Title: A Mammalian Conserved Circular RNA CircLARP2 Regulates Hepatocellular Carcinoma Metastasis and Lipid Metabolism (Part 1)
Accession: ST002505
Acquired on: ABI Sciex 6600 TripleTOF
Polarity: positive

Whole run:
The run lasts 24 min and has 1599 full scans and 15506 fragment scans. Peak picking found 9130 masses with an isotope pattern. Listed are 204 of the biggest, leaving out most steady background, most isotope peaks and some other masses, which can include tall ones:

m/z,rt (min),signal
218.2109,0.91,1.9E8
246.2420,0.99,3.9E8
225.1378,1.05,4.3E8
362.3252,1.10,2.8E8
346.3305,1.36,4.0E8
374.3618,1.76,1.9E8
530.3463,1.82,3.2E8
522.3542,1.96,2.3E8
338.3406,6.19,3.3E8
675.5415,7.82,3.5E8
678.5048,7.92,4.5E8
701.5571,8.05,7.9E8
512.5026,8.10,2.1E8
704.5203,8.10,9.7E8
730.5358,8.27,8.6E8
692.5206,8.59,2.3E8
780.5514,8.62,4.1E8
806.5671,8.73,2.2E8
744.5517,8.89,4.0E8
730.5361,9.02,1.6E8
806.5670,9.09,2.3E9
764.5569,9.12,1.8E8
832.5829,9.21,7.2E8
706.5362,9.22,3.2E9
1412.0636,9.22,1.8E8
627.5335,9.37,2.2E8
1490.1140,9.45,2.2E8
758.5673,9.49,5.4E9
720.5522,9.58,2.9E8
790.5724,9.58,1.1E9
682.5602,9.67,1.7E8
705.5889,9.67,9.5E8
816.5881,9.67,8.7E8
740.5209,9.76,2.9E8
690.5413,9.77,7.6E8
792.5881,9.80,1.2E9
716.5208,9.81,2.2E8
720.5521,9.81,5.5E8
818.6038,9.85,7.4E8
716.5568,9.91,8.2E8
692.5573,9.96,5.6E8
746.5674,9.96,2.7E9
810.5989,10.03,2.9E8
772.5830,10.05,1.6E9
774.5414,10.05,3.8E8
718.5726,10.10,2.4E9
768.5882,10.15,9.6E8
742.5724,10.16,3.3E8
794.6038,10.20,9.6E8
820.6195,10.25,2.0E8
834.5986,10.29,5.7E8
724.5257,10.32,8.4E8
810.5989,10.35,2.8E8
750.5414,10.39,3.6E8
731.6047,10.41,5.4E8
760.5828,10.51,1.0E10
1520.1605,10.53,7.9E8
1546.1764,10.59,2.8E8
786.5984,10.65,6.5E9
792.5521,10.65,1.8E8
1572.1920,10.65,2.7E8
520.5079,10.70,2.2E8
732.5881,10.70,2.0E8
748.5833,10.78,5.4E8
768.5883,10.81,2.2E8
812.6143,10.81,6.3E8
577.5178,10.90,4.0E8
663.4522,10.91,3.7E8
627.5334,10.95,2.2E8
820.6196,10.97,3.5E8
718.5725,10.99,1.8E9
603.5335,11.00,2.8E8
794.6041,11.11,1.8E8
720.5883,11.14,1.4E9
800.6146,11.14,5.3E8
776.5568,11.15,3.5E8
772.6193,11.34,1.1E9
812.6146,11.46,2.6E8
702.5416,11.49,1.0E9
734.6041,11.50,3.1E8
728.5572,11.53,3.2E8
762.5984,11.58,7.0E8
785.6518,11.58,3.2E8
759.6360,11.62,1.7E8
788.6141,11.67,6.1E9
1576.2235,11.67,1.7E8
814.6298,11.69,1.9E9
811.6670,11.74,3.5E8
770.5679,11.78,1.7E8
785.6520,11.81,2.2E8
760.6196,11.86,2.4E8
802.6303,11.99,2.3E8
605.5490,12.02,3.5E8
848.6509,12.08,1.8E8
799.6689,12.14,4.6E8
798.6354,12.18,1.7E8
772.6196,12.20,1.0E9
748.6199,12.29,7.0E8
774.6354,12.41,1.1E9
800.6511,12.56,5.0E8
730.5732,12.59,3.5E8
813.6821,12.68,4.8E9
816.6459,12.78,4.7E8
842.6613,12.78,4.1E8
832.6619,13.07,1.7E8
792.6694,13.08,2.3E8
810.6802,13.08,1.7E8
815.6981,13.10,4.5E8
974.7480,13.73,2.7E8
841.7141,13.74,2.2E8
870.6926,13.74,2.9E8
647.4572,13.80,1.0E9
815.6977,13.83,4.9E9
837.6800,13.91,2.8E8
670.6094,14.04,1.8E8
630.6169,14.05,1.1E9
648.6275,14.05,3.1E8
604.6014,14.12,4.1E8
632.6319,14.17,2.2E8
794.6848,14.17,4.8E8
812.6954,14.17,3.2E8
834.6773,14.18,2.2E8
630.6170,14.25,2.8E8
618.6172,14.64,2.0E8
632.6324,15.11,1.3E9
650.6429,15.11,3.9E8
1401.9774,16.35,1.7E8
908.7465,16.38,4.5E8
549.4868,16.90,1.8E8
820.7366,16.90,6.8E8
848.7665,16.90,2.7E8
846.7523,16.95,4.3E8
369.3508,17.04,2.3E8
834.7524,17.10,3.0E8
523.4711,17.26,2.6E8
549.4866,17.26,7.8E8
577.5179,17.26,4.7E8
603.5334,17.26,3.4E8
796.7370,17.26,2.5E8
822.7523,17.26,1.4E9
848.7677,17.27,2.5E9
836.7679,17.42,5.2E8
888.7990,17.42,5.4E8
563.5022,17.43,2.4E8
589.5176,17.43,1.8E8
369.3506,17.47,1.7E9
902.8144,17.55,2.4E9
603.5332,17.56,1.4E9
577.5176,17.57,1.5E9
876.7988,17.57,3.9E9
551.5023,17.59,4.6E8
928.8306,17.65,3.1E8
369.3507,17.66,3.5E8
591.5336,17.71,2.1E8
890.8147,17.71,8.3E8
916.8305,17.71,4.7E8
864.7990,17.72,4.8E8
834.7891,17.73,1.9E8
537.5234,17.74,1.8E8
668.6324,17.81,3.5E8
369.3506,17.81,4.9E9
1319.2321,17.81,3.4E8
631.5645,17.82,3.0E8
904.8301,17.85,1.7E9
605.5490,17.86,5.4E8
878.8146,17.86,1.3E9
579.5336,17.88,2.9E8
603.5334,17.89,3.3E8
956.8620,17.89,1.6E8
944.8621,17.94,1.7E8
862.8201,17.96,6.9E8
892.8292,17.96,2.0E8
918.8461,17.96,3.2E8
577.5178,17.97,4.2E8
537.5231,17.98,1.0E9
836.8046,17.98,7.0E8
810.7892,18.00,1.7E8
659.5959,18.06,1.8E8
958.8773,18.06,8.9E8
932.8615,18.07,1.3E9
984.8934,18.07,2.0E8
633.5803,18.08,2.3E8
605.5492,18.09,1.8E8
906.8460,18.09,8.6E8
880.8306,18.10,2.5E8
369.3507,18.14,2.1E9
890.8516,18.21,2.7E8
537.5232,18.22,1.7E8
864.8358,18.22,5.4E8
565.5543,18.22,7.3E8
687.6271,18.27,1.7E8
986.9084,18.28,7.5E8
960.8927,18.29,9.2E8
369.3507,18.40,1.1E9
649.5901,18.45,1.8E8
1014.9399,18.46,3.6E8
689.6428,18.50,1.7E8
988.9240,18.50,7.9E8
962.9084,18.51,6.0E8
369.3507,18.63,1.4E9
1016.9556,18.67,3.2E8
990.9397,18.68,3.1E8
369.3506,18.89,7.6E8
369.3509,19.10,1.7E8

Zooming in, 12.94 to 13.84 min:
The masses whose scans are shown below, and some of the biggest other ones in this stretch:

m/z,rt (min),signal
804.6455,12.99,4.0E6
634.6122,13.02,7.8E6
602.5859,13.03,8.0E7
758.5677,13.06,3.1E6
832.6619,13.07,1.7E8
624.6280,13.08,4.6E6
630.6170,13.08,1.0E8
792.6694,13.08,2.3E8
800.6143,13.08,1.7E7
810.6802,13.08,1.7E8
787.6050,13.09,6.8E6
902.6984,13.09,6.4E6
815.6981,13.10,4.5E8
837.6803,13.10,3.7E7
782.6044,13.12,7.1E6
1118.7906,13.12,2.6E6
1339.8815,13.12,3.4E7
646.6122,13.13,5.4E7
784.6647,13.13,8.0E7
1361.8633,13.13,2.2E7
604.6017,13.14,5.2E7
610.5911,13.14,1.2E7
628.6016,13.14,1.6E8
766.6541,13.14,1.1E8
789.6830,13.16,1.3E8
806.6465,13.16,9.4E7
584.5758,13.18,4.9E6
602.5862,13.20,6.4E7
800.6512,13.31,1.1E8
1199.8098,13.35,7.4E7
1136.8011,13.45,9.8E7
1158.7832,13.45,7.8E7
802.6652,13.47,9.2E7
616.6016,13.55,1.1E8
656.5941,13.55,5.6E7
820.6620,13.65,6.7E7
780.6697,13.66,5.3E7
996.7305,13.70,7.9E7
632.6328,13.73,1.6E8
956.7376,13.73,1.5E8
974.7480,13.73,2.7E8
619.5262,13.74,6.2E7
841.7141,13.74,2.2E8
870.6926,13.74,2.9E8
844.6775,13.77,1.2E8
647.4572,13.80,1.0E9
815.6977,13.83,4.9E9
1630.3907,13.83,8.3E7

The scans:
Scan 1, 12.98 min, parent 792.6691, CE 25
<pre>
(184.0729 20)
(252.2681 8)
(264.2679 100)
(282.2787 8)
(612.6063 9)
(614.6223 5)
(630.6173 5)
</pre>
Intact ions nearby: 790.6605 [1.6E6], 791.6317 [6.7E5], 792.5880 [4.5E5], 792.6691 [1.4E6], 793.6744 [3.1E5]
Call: Tentatively the lipid HexCer 42:2;O2 (C48H91NO8, [M+H-H2O]+). Confidence 0.58.
Peak formulas, by exact mass: 630.6173: C42H80NO2+; 614.6223: C42H80NO+; 282.2787: C18H36NO+; 264.2679: C18H34N+; 252.2681: C17H34N+

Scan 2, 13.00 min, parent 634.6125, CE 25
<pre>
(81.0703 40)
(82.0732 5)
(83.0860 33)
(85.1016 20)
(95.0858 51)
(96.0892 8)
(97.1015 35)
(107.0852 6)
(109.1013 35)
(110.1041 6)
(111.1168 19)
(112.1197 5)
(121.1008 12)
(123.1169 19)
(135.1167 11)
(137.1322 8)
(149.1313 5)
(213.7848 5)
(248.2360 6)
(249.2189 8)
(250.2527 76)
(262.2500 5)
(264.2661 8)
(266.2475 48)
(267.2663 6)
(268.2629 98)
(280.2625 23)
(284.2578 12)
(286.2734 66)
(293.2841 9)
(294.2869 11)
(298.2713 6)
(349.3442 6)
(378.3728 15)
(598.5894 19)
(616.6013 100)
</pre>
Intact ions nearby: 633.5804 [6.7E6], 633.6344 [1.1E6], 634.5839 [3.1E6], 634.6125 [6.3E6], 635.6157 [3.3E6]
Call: Lipid Cer 41:2;O2 (C41H79NO3, [M+H]+); chains and positions are not fixed. Confidence 0.92.
Peak formulas, by exact mass: 616.6013: C41H78NO2+ (loss of H2O); 378.3728: C25H48NO+; 293.2841: C20H37O+; 286.2734: C17H36NO2+; 284.2578: C17H34NO2+; 268.2629: C17H34NO+; 266.2475: C17H32NO+; 250.2527: C17H32N+; 137.1322: C10H17+; 135.1167: C10H15+; 123.1169: C9H15+; 121.1008: C9H13+; 111.1168: C8H15+; 109.1013: C8H13+; 107.0852: C8H11+; 97.1015: C7H13+; 95.0858: C7H11+; 85.1016: C6H13+; 83.0860: C6H11+; 81.0703: C6H9+

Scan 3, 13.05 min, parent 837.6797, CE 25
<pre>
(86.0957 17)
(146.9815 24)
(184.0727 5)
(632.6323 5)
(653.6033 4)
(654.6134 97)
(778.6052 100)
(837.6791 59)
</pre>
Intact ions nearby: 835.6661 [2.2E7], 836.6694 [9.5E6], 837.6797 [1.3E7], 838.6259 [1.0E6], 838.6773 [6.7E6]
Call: Ion formula C47H95N2NaO6P+; adduct and structure open.

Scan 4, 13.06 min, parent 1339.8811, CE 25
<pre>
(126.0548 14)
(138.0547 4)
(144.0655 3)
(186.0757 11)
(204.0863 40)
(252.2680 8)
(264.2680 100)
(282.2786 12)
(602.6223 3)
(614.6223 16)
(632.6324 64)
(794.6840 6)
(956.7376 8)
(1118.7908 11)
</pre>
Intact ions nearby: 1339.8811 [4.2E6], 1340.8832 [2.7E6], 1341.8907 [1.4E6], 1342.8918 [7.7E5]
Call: Ion C68H127N2O23+, likely [M+H]+ of C68H126N2O23; structure open. Confidence 0.97. Class: Sphingolipids.
Peak formulas, by exact mass: 282.2786: C18H36NO+; 264.2680: C18H34N+; 252.2680: C17H34N+; 204.0863: C8H14NO5+; 186.0757: C8H12NO4+; 126.0548: C6H8NO2+
Chance of each structure for C68H126N2O23 [M+H]+: 0.07 Gb4Cer d18:1/24:0, CCCCCCCCCCCCCC=CC(O)C(COC1OC(CO)C(OC2OC(CO)C(OC3OC(CO)C(O)C(OC4OC(CO)C(O)C(O)C4NC(C)=O)C3O)C(O)C2O)C(O)C1O)NC(=O)CCCCCCCCCCCCCCCCCCCCCCC; 0.05 iGb4Cer d18:1/24:0, CCCCCCCCCCCCCC=CC(O)C(COC1OC(CO)C(OC2OC(CO)C(O)C(OC3OC(CO)C(O)C(OC4OC(CO)C(O)C(O)C4NC(C)=O)C3O)C2O)C(O)C1O)NC(=O)CCCCCCCCCCCCCCCCCCCCCCC; 0.88 something else

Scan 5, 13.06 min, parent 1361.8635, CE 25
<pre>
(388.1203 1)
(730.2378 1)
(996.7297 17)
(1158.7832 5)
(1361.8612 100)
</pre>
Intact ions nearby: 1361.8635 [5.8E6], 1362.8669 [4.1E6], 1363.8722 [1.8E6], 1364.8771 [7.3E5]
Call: Appears at about the same time as scan 4, and together they fit one molecule, C68H126N2O23, as [M+H]+ there and [M+Na]+ here. So this ion is probably C68H126N2NaO23+.
Peak formulas, by exact mass: 1361.8612: precursor; 996.7297: C54H103NNaO13+
Chance of each structure for C68H126N2O23 [M+Na]+: 0.05 iGb4Cer d18:1/24:0, CCCCCCCCCCCCCC=CC(O)C(COC1OC(CO)C(OC2OC(CO)C(O)C(OC3OC(CO)C(O)C(OC4OC(CO)C(O)C(O)C4NC(C)=O)C3O)C2O)C(O)C1O)NC(=O)CCCCCCCCCCCCCCCCCCCCCCC; 0.05 Gb4Cer d18:1/24:0, CCCCCCCCCCCCCC=CC(O)C(COC1OC(CO)C(OC2OC(CO)C(OC3OC(CO)C(O)C(OC4OC(CO)C(O)C(O)C4NC(C)=O)C3O)C(O)C2O)C(O)C1O)NC(=O)CCCCCCCCCCCCCCCCCCCCCCC; 0.90 something else

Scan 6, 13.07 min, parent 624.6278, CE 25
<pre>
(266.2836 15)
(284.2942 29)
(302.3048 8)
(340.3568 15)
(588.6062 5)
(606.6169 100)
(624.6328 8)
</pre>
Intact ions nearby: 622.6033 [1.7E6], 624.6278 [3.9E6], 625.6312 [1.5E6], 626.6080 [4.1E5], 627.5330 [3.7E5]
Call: Ion formula C40H82NO3+; adduct and structure open. Confidence 1.00. Class: Sphingolipids.
Peak formulas, by exact mass: 624.6328: precursor; 606.6169: C40H80NO2+ (loss of H2O); 340.3568: C22H46NO+; 302.3048: C18H40NO2+; 284.2942: C18H38NO+; 266.2836: C18H36N+

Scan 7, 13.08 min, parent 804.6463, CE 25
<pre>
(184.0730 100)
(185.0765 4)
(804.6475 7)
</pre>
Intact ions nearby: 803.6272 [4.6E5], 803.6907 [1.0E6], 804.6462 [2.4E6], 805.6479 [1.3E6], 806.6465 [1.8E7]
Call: PC 37:0, C45H90NO8P, [M+H]+; phosphatidylcholine by its class-specific fragments. Sum composition; the individual chains are not resolved.
Peak formulas, by exact mass: 804.6475: precursor; 184.0730: C5H15NO4P+

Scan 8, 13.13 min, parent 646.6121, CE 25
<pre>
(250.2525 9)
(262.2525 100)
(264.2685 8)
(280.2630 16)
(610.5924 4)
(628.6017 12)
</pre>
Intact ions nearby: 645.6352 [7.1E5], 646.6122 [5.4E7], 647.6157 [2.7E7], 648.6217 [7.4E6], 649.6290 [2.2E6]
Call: Ion C42H80NO3+, likely [M+H]+ of C42H79NO3; structure open. Confidence 0.98. Class: Fatty Acyls.
Peak formulas, by exact mass: 628.6017: C42H78NO2+ (loss of H2O); 610.5924: C42H76NO+ (loss of 2 H2O); 280.2630: C18H34NO+; 264.2685: C18H34N+; 262.2525: C18H32N+; 250.2525: C17H32N+

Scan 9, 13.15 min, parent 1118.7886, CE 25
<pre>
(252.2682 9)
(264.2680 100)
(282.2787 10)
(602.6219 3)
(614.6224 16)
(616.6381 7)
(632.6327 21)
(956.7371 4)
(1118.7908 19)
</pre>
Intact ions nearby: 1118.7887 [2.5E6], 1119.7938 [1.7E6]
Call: Appears at about the same time as scan 4, whose fragments include this mass, so it may be a piece broken off in the ion source. From this scan alone: [M+H-H2O]+ of C60H113NO18; a weak lead is CCCCCCCCCCCCCC=CC(O)C(COC1OC(CO)C(OC2OC(CO)C(OC3OC(CO)C(O)C(O)C3O)C(O)C2O)C(O)C1O)NC(=O)CCCCCCCCCCCCCCCCCCCCCCC or something close to it. Confidence 0.53. Class: Sphingolipids.
Peak formulas, by exact mass: 1118.7908: precursor; 632.6327: C42H82NO2+; 616.6381: C42H82NO+; 282.2787: C18H36NO+; 264.2680: C18H34N+; 252.2682: C17H34N+
Chance of each structure for C60H113NO18 [M+H-H2O]+: 0.25 CCCCCCCCCCCCCC=CC(O)C(COC1OC(CO)C(OC2OC(CO)C(OC3OC(CO)C(O)C(O)C3O)C(O)C2O)C(O)C1O)NC(=O)CCCCCCCCCCCCCCCCCCCCCCC; 0.07 CCCCCCCCCCCCCC=CC(O)C(COC1OC(CO)C(O)C(OC2OC(CO)C(O)C(O)C2O)C1OC1OC(CO)C(O)C(O)C1O)NC(=O)CCCCCCCCCCCCCCCCCCCCCCC; 0.06 CCCCCCCCCCCCCC=CC(O)C(COC1OC(COC2OC(CO)C(OC3OC(CO)C(O)C(O)C3O)C(O)C2O)C(O)C(O)C1O)NC(=O)CCCCCCCCCCCCCCCCCCCCCCC; 0.06 iGb3Cer d18:1/24:0, CCCCCCCCCCCCCC=CC(O)C(COC1OC(CO)C(OC2OC(CO)C(O)C(OC3OC(CO)C(O)C(O)C3O)C2O)C(O)C1O)NC(=O)CCCCCCCCCCCCCCCCCCCCCCC; 0.56 something else

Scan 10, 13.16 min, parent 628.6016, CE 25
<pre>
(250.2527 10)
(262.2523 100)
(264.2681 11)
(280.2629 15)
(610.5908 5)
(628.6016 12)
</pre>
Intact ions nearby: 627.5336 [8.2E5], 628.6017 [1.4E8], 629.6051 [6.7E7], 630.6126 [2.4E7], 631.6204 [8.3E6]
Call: Elutes with scan 8, and together they fit one molecule, C42H79NO3, as [M+H]+ there and [M+H-H2O]+ here. The ion is then C42H78NO2+.
Peak formulas, by exact mass: 628.6016: precursor; 610.5908: C42H76NO+ (loss of H2O); 280.2629: C18H34NO+; 264.2681: C18H34N+; 262.2523: C18H32N+; 250.2527: C17H32N+

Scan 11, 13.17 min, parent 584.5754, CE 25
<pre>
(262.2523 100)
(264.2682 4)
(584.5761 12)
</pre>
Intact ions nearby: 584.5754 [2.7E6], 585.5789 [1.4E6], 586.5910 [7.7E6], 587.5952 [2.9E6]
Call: Tentatively the lipid Cer 40:2;O2 (C40H77NO3, [M+H-2H2O]+). This ion alone may not settle the call. Confidence 0.58.
Peak formulas, by exact mass: 584.5761: precursor; 264.2682: C18H34N+; 262.2523: C18H32N+

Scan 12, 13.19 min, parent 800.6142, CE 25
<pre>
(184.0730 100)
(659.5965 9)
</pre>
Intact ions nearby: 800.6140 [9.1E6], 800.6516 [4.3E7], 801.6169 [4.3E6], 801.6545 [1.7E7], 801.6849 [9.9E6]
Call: Ion formula C45H87NO8P+; adduct and structure open. Confidence 0.98. Class: Glycerophospholipids.
Peak formulas, by exact mass: 659.5965: C43H79O4+; 184.0730: C5H15NO4P+

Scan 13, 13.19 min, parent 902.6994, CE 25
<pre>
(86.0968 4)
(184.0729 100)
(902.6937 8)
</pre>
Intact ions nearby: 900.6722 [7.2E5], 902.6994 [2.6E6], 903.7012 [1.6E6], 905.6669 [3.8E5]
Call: Likely the lipid PC O-46:7 (C54H96NO7P, [M+H]+). Confidence 0.82.
Peak formulas, by exact mass: 902.6937: precursor; 184.0729: C5H15NO4P+

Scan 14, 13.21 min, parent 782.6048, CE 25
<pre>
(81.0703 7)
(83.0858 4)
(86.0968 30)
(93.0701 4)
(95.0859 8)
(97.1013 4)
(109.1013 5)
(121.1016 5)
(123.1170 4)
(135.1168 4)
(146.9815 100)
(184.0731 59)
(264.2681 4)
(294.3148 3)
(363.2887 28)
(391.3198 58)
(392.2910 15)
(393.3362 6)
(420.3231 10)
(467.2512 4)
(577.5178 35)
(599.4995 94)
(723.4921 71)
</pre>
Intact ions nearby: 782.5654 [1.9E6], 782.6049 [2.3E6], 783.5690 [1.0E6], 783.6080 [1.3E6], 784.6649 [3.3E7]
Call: Ion formula probably C45H85NO7P+.

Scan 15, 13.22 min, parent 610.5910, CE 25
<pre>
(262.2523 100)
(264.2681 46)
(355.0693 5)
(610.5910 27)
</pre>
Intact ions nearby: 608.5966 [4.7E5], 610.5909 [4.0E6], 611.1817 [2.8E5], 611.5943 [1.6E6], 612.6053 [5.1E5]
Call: Appears at about the same time as scan 8, and the two masses fit one molecule, C42H79NO3, as [M+H]+ there and [M+H-2H2O]+ here. The ion is then C42H76NO+.
Peak formulas, by exact mass: 610.5910: precursor; 264.2681: C18H34N+; 262.2523: C18H32N+

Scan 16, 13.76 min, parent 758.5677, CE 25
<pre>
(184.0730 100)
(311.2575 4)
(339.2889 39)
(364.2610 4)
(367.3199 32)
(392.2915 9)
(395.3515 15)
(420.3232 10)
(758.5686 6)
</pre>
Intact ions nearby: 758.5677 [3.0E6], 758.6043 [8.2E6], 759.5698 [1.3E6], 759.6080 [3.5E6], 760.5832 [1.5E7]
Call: Ion C42H81NO8P+, likely [M+H]+ of C42H80NO8P; structure open. Confidence 0.98. Class: Glycerophospholipids.
Peak formulas, by exact mass: 758.5686: precursor; 420.3232: C22H47NO4P+; 395.3515: C25H47O3+; 392.2915: C20H43NO4P+; 367.3199: C23H43O3+; 339.2889: C21H39O3+; 311.2575: C19H35O3+; 184.0730: C5H15NO4P+

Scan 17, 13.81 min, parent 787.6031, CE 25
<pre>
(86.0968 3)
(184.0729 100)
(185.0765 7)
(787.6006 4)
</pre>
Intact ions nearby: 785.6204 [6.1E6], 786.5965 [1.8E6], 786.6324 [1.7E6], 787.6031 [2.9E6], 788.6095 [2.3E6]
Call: Ion formula C44H85NO8P+; adduct and structure open. Confidence 0.98. Class: Glycerophospholipids. The selected precursor is its M+1 isotope peak.

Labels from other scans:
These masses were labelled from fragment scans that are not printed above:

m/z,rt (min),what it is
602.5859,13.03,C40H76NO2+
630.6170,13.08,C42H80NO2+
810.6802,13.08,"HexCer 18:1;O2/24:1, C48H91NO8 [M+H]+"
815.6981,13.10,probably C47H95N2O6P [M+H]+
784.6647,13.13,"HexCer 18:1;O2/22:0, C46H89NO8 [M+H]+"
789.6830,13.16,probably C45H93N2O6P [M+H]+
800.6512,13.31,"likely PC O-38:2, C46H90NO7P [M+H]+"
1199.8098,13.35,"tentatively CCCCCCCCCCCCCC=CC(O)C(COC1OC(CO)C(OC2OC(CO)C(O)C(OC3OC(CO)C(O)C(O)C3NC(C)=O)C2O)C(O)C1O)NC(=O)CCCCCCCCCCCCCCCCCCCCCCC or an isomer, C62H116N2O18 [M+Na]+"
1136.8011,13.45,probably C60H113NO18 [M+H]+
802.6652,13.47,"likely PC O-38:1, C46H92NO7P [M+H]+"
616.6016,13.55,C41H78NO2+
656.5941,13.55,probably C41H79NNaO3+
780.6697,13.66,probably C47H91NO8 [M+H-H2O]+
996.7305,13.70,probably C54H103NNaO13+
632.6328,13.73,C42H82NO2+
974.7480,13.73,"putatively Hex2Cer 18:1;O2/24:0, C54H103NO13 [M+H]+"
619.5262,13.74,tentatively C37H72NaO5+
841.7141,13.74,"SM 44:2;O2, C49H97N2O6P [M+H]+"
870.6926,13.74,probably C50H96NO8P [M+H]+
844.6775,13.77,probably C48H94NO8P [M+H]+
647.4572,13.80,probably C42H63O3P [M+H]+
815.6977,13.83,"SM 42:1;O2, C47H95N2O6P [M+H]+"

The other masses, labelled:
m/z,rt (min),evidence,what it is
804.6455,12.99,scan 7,"PC 37:0, C45H90NO8P [M+H]+"
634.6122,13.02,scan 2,"Cer 41:2;O2, C41H79NO3 [M+H]+"
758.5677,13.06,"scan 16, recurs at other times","probably C42H80NO8P [M+H]+ (perhaps background, or a peak's tail)"
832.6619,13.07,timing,probably [M+Na]+ of the molecule that gives 810.6802 (HexCer 18:1;O2/24:1)
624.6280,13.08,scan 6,C40H82NO3+
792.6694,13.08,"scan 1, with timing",probably [M+H-H2O]+ of the molecule that gives 810.6802 (HexCer 18:1;O2/24:1)
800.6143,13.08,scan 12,C45H87NO8P+
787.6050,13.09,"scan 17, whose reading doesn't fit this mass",unknown
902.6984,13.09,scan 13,"likely PC O-46:7, C54H96NO7P [M+H]+"
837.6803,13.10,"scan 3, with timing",probably [M+Na]+ of the molecule that gives 815.6981 (C47H95N2O6P)
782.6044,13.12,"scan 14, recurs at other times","tentatively C45H85NO7P+ (perhaps background, or a peak's tail)"
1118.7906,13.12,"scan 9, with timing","tentatively CCCCCCCCCCCCCC=CC(O)C(COC1OC(CO)C(OC2OC(CO)C(OC3OC(CO)C(O)C(O)C3O)C(O)C2O)C(O)C1O)NC(=O)CCCCCCCCCCCCCCCCCCCCCCC or an isomer, C60H113NO18 [M+H-H2O]+, though it may just be an in-source fragment of the molecule that gives 1339.8815 (C68H126N2O23)"
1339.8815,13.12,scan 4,probably C68H126N2O23 [M+H]+
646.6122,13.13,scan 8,probably C42H79NO3 [M+H]+
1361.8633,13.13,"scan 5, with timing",probably [M+Na]+ of the molecule that gives 1339.8815 (C68H126N2O23)
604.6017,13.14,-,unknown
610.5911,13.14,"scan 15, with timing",probably [M+H-2H2O]+ of the molecule that gives 646.6122 (C42H79NO3)
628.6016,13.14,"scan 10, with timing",probably [M+H-H2O]+ of the molecule that gives 646.6122 (C42H79NO3)
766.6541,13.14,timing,probably [M+H-H2O]+ of the molecule that gives 784.6647 (HexCer 18:1;O2/22:0)
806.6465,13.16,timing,probably [M+Na]+ of the molecule that gives 784.6647 (HexCer 18:1;O2/22:0)
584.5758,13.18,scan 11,"tentatively Cer 40:2;O2, C40H77NO3 [M+H-2H2O]+"
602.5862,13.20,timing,probably [M+H-H2O]+ of the molecule that gives 584.5758 (tentatively Cer 40:2;O2)
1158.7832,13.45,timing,probably [M+Na]+ of the molecule that gives 1136.8011 (C60H113NO18)
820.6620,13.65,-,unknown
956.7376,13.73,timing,probably [M+H-H2O]+ of the molecule that gives 974.7480 (putatively Hex2Cer 18:1;O2/24:0)
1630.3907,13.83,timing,probably [2M+H]+ of the molecule that gives 815.6977 (SM 42:1;O2)

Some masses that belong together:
- At 13.08 min, 3 masses probably come from one molecule, HexCer 18:1;O2/24:1 (C48H91NO8): 810.6802 [M+H]+, 832.6619 [M+Na]+ and 792.6694 [M+H-H2O]+.
- At 13.10 min, 2 masses probably come from one molecule, C47H95N2O6P: 815.6981 [M+H]+ and 837.6803 [M+Na]+.
- At 13.12 min, 2 masses probably come from one molecule, C68H126N2O23: 1339.8815 [M+H]+ and 1361.8633 [M+Na]+.
- At 13.13 min, 3 masses probably come from one molecule, HexCer 18:1;O2/22:0 (C46H89NO8): 784.6647 [M+H]+, 806.6465 [M+Na]+ and 766.6541 [M+H-H2O]+.
- At 13.13 min, 3 masses probably come from one molecule, C42H79NO3: 646.6122 [M+H]+, 628.6016 [M+H-H2O]+ and 610.5911 [M+H-2H2O]+.
- At 13.18 min, 2 masses probably come from one molecule, tentatively Cer 40:2;O2 (C40H77NO3): 584.5758 [M+H-2H2O]+ and 602.5862 [M+H-H2O]+.
- At 13.45 min, 2 masses probably come from one molecule, C60H113NO18: 1136.8011 [M+H]+ and 1158.7832 [M+Na]+.
- At 13.73 min, 2 masses probably come from one molecule, putatively Hex2Cer 18:1;O2/24:0 (C54H103NO13): 974.7480 [M+H]+ and 956.7376 [M+H-H2O]+.
- At 13.83 min, 2 masses probably come from one molecule, SM 42:1;O2 (C47H95N2O6P): 815.6977 [M+H]+ and 1630.3907 [2M+H]+.